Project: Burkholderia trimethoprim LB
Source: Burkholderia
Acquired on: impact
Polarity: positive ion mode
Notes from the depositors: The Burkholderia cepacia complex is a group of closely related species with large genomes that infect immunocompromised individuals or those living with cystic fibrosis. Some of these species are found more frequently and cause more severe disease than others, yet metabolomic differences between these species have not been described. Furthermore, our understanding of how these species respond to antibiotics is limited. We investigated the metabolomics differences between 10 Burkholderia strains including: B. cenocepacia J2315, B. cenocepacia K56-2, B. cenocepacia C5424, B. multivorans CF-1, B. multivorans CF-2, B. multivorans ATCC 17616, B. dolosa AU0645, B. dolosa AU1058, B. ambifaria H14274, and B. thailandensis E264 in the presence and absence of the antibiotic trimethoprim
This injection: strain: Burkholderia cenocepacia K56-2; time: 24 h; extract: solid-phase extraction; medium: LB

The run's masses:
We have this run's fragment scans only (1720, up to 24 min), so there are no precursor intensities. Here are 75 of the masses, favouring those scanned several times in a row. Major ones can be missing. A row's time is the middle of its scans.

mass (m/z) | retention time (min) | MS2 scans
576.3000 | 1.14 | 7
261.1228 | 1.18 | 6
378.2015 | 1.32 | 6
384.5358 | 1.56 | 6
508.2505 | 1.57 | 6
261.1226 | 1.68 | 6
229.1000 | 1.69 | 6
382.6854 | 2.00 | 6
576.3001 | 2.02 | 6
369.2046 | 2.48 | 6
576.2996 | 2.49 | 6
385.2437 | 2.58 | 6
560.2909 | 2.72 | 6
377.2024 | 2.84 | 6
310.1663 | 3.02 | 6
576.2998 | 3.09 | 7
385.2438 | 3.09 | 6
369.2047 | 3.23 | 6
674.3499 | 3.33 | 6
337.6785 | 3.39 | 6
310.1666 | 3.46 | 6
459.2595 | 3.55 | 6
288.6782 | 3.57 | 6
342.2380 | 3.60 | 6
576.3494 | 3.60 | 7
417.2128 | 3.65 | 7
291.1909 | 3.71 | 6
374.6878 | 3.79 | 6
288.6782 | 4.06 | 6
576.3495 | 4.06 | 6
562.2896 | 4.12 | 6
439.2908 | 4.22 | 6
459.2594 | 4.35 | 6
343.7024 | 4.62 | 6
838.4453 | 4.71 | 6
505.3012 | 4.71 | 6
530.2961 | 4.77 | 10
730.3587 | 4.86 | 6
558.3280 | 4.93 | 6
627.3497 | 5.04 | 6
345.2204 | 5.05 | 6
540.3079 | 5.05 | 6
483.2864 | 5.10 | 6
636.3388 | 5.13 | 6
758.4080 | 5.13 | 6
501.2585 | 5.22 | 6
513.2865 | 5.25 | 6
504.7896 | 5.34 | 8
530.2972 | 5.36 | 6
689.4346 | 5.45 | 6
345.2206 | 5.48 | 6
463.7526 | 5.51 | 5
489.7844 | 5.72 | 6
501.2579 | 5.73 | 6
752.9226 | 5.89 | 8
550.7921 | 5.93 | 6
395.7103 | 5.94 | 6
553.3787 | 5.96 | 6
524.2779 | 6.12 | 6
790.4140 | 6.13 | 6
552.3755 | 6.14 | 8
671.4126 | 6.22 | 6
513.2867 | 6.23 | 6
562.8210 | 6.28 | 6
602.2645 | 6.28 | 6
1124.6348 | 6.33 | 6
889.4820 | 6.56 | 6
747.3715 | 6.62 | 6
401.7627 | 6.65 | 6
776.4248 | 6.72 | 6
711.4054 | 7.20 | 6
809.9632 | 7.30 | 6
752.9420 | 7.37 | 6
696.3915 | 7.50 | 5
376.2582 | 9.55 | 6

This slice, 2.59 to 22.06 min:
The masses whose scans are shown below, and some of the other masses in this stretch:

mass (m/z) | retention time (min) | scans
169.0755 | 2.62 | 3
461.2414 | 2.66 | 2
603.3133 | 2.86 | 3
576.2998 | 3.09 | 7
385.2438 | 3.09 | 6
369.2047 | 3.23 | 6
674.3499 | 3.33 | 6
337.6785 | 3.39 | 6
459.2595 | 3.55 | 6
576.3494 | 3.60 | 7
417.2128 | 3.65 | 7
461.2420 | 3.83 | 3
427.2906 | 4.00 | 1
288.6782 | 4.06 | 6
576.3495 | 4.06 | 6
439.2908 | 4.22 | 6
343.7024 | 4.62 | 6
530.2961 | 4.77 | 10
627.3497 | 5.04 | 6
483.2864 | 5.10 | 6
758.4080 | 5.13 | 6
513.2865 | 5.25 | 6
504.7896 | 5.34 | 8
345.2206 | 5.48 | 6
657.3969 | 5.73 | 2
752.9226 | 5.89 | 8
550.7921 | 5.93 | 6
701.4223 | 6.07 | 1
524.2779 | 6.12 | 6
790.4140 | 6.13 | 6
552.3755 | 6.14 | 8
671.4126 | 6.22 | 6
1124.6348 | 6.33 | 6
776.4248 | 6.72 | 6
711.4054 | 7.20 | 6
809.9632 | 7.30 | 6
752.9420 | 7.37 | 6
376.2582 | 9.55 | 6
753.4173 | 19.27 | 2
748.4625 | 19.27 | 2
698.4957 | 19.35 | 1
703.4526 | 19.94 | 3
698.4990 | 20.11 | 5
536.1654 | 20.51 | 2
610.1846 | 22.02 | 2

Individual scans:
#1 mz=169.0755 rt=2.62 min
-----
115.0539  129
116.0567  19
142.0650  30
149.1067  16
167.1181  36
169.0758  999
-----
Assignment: Tentatively Norharman, c1ccc2c(c1)[nH]c1cnccc12 (C11H8N2, [M+H]+). Estimated probability 0.55. Class: Indoles and derivatives.
Assigned peaks:
  115.0539: C9H7+ loss of C2H2N2
  142.0650: C10H8N+ loss of HCN
  169.0758: precursor
Candidates for C11H8N2 [M+H]+, with the chance of each:
  Norharman, c1ccc2c(c1)[nH]c1cnccc12: 0.55
  5-Carboline, c1ccc2c(c1)[nH]c1ccncc12: 0.04
  other: 0.41

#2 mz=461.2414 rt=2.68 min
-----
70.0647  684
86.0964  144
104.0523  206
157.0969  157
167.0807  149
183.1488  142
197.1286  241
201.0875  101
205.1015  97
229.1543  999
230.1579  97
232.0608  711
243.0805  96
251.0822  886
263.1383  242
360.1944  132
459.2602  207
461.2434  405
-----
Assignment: Ion C20H37N4O6S+, likely [M+H]+ of C20H36N4O6S; structure open. Estimated probability 0.93. Class: Carboxylic acids and derivatives. A better scan would help confirm this.
Assigned peaks:
  70.0647: C4H8N+
  86.0964: C5H12N+
  104.0523: C4H10NS+
  157.0969: C7H13N2O2+
  167.0807: C8H11N2O2+
  197.1286: C10H17N2O2+
  229.1543: C11H21N2O3+
  232.0608: C7H12N4O3S+•
  243.0805: C18H11O+
  263.1383: C14H19N2O3+
  360.1944: C16H30N3O4S+
  461.2434: precursor
Candidates for C20H36N4O6S [M+H]+, with the chance of each:
  CCC(C)C(NC(=O)C1CCCN1C(=O)C(CCSC)NC(=O)C(N)C(C)O)C(=O)O (in silico): 0.10
  CSCCC(NC(=O)C(N)C(C)O)C(=O)N1CCCC1C(=O)NC(CC(C)C)C(=O)O (in silico): 0.05
  other: 0.85

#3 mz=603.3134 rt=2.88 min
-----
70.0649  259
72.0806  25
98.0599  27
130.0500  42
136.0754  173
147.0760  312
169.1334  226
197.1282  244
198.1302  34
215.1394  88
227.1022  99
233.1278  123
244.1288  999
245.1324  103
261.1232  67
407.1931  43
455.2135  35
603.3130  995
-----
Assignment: [M+H]+ of C29H42N6O8; probably CC(C)C(N)C(=O)N1CCCC1C(=O)NC(Cc1ccc(O)cc1)C(=O)N1CCCC1C(=O)NC(CCC(N)=O)C(=O)O or a near isomer. Estimated probability 0.79. Class: Polypeptides.
Assigned peaks:
  70.0649: C4H8N+
  130.0500: C5H8NO3+
  136.0754: C8H10NO+
  147.0760: C5H11N2O3+
  169.1334: C9H17N2O+
  197.1282: C10H17N2O2+
  233.1278: C13H17N2O2+
  244.1288: C10H18N3O4+
  261.1232: C14H17N2O3+
  603.3130: precursor

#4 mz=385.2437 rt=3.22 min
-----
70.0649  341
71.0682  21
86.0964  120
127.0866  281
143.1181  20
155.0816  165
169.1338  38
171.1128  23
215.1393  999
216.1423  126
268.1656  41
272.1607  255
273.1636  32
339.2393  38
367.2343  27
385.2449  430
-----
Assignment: Ion C18H33N4O5+, likely [M+H]+ of C18H32N4O5; structure open. Estimated probability 0.97. Class: Polypeptides.
Assigned peaks:
  70.0649: C4H8N+
  86.0964: C5H12N+
  127.0866: C6H11N2O+
  155.0816: C7H11N2O2+
  385.2449: precursor
Candidates for C18H32N4O5 [M+H]+, with the chance of each:
  CCC(C)C(N)C(=O)NCC(=O)N1CCCC1C(=O)NC(C(=O)O)C(C)C (in silico): 0.11
  CC(C)CC(N)C(=O)NCC(=O)N1CCCC1C(=O)NC(C(=O)O)C(C)C (in silico): 0.11
  other: 0.78

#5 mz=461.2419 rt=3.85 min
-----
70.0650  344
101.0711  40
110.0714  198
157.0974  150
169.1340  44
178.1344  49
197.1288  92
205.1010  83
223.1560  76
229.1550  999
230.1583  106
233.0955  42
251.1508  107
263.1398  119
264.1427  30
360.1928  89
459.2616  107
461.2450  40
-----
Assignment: Ion C20H37N4O6S+, likely [M+H]+ of C20H36N4O6S; structure open.

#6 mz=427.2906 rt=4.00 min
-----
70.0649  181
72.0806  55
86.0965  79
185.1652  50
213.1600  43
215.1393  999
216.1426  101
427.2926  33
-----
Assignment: Ion C21H39N4O5+, likely [M+H]+ of C21H38N4O5; structure open.

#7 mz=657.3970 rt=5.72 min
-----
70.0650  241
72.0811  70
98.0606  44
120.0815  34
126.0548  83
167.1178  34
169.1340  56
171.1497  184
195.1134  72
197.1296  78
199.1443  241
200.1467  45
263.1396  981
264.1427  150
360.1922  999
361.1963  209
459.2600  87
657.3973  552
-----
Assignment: [M+H]+ of C34H52N6O7; probably CC(C)C(N)C(=O)NC(C(=O)NC(C(=O)N1CCCC1C(=O)N1CCCC1C(=O)NC(Cc1ccccc1)C(=O)O)C(C)C)C(C)C or a near isomer. Estimated probability 0.71. Class: Polypeptides.
Assigned peaks:
  70.0650: C4H8N+
  72.0811: C4H10N+
  98.0606: C5H8NO+
  126.0548: C6H8NO2+
  263.1396: C17H17N3+•
  657.3973: precursor

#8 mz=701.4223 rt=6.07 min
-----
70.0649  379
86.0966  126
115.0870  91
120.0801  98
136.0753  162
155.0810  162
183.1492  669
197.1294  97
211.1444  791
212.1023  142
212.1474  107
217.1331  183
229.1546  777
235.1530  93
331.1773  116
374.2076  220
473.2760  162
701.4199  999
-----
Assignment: Ion C36H57N6O8+, likely [M+H]+ of C36H56N6O8; structure open. Estimated probability 0.90.
Assigned peaks:
  70.0649: C4H8N+
  86.0966: C5H12N+
  115.0870: C5H11N2O+
  136.0753: C8H10NO+
  155.0810: C7H11N2O2+
  212.1023: C9H14N3O3+
  217.1331: C13H17N2O+
  229.1546: C11H21N2O3+
  235.1530: C11H23O5+
  701.4199: precursor

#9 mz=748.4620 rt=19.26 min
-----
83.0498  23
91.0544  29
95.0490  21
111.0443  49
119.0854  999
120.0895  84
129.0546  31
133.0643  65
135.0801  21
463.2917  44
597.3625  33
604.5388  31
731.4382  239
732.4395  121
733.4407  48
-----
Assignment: Fragments with one fitting formula: 119.0854 C9H11+. Tentative formulas, best first: C45H63N3NaO5+, score 0.10. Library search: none.

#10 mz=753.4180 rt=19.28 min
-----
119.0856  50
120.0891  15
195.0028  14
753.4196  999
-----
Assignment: Reads as siloxane background ion. A better scan would help confirm this. Estimated probability 0.93.

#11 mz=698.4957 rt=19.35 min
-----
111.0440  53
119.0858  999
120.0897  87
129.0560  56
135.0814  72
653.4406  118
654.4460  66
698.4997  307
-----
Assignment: Best ion formula, uncertain: C42H68NO7+. A better scan would help confirm this. Estimated probability 0.70.
Assigned peaks:
  111.0440: C6H7O2+
  119.0858: C9H11+
  653.4406: C40H61O7+ loss of C2H7N
  698.4997: precursor
Candidates for C42H64O7 [M+NH4]+, with the chance of each:
  CCCCCCCCCCCCCCCCCC(=O)OCC(O)C1OC(c2ccc(C)c(C)c2)OC2COC(c3ccc(C)c(C)c3)OC21: 0.21
  other: 0.79

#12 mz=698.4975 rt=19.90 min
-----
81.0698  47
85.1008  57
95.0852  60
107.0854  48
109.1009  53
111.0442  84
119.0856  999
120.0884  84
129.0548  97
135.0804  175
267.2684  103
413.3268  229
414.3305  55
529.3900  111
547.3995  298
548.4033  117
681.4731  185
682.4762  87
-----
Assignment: Best ion formula, uncertain: C42H68NO7+. Estimated probability 0.64.
Assigned peaks:
  81.0698: C6H9+
  85.1008: C6H13+
  95.0852: C7H11+
  107.0854: C8H11+
  109.1009: C8H13+
  111.0442: C6H7O2+
  119.0856: C9H11+
  129.0548: C6H9O3+
  135.0804: C9H11O+
  413.3268: C27H43NO2+•

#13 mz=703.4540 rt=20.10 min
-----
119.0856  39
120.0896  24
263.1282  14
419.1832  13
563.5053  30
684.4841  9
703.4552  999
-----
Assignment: Best ion formula, uncertain: C42H64NaO7+. A better scan would help confirm this.

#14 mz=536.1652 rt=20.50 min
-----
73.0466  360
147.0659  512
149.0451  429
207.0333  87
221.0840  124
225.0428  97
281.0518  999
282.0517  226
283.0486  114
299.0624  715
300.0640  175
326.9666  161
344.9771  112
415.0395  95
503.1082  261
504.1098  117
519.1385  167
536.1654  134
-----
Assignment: Precursor loses NH3 to 519.1385. Fragments with one fitting formula: 149.0451 C6H5N4O+, 147.0659 C7H7N4+. No formula scored well. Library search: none.

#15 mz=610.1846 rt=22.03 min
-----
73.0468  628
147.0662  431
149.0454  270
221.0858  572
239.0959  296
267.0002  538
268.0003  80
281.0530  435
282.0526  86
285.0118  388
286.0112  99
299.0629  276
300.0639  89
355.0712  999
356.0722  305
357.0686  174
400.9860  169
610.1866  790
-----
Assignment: Fragments with one fitting formula: 149.0454 C6H5N4O+, 147.0662 C7H7N4+. No formula scored well. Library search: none.

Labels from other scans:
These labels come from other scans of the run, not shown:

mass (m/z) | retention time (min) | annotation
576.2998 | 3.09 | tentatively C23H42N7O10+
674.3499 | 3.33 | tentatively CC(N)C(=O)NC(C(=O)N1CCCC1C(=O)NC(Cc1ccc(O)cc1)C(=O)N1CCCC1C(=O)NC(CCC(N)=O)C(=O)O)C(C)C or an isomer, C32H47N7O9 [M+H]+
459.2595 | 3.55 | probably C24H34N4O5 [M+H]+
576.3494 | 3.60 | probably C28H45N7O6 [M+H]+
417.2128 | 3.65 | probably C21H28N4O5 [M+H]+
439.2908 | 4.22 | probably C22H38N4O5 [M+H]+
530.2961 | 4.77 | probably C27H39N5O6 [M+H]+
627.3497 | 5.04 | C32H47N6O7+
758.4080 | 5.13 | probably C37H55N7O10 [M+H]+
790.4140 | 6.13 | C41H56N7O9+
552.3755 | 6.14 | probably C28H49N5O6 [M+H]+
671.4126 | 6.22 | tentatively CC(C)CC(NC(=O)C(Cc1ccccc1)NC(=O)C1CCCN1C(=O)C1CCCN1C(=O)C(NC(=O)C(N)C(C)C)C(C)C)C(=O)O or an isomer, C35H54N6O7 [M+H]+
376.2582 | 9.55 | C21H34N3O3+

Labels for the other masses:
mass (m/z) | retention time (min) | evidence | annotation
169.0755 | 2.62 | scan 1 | tentatively Norharman, C11H8N2 [M+H]+
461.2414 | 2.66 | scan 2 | probably C20H36N4O6S [M+H]+
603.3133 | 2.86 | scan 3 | likely CC(C)C(N)C(=O)N1CCCC1C(=O)NC(Cc1ccc(O)cc1)C(=O)N1CCCC1C(=O)NC(CCC(N)=O)C(=O)O or an isomer, C29H42N6O8 [M+H]+
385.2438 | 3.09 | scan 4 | probably C18H32N4O5 [M+H]+
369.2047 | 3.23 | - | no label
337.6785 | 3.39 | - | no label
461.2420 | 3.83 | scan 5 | probably C20H36N4O6S [M+H]+
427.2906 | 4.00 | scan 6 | probably C21H38N4O5 [M+H]+
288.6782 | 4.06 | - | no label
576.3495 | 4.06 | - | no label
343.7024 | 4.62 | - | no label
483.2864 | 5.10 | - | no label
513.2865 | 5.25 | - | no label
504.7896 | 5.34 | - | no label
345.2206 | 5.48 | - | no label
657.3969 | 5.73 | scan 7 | likely CC(C)C(N)C(=O)NC(C(=O)NC(C(=O)N1CCCC1C(=O)N1CCCC1C(=O)NC(Cc1ccccc1)C(=O)O)C(C)C)C(C)C or an isomer, C34H52N6O7 [M+H]+
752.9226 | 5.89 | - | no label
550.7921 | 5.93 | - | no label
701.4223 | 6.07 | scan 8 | probably C36H56N6O8 [M+H]+
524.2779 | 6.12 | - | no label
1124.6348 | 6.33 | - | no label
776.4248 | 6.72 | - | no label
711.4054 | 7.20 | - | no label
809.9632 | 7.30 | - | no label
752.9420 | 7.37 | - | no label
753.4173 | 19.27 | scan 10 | probably a siloxane background ion
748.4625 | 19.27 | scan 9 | no label
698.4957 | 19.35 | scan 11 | tentatively C42H68NO7+
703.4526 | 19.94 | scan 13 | tentatively C42H64NaO7+
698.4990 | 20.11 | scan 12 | tentatively C42H68NO7+
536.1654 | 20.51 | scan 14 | no label
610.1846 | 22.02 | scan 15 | no label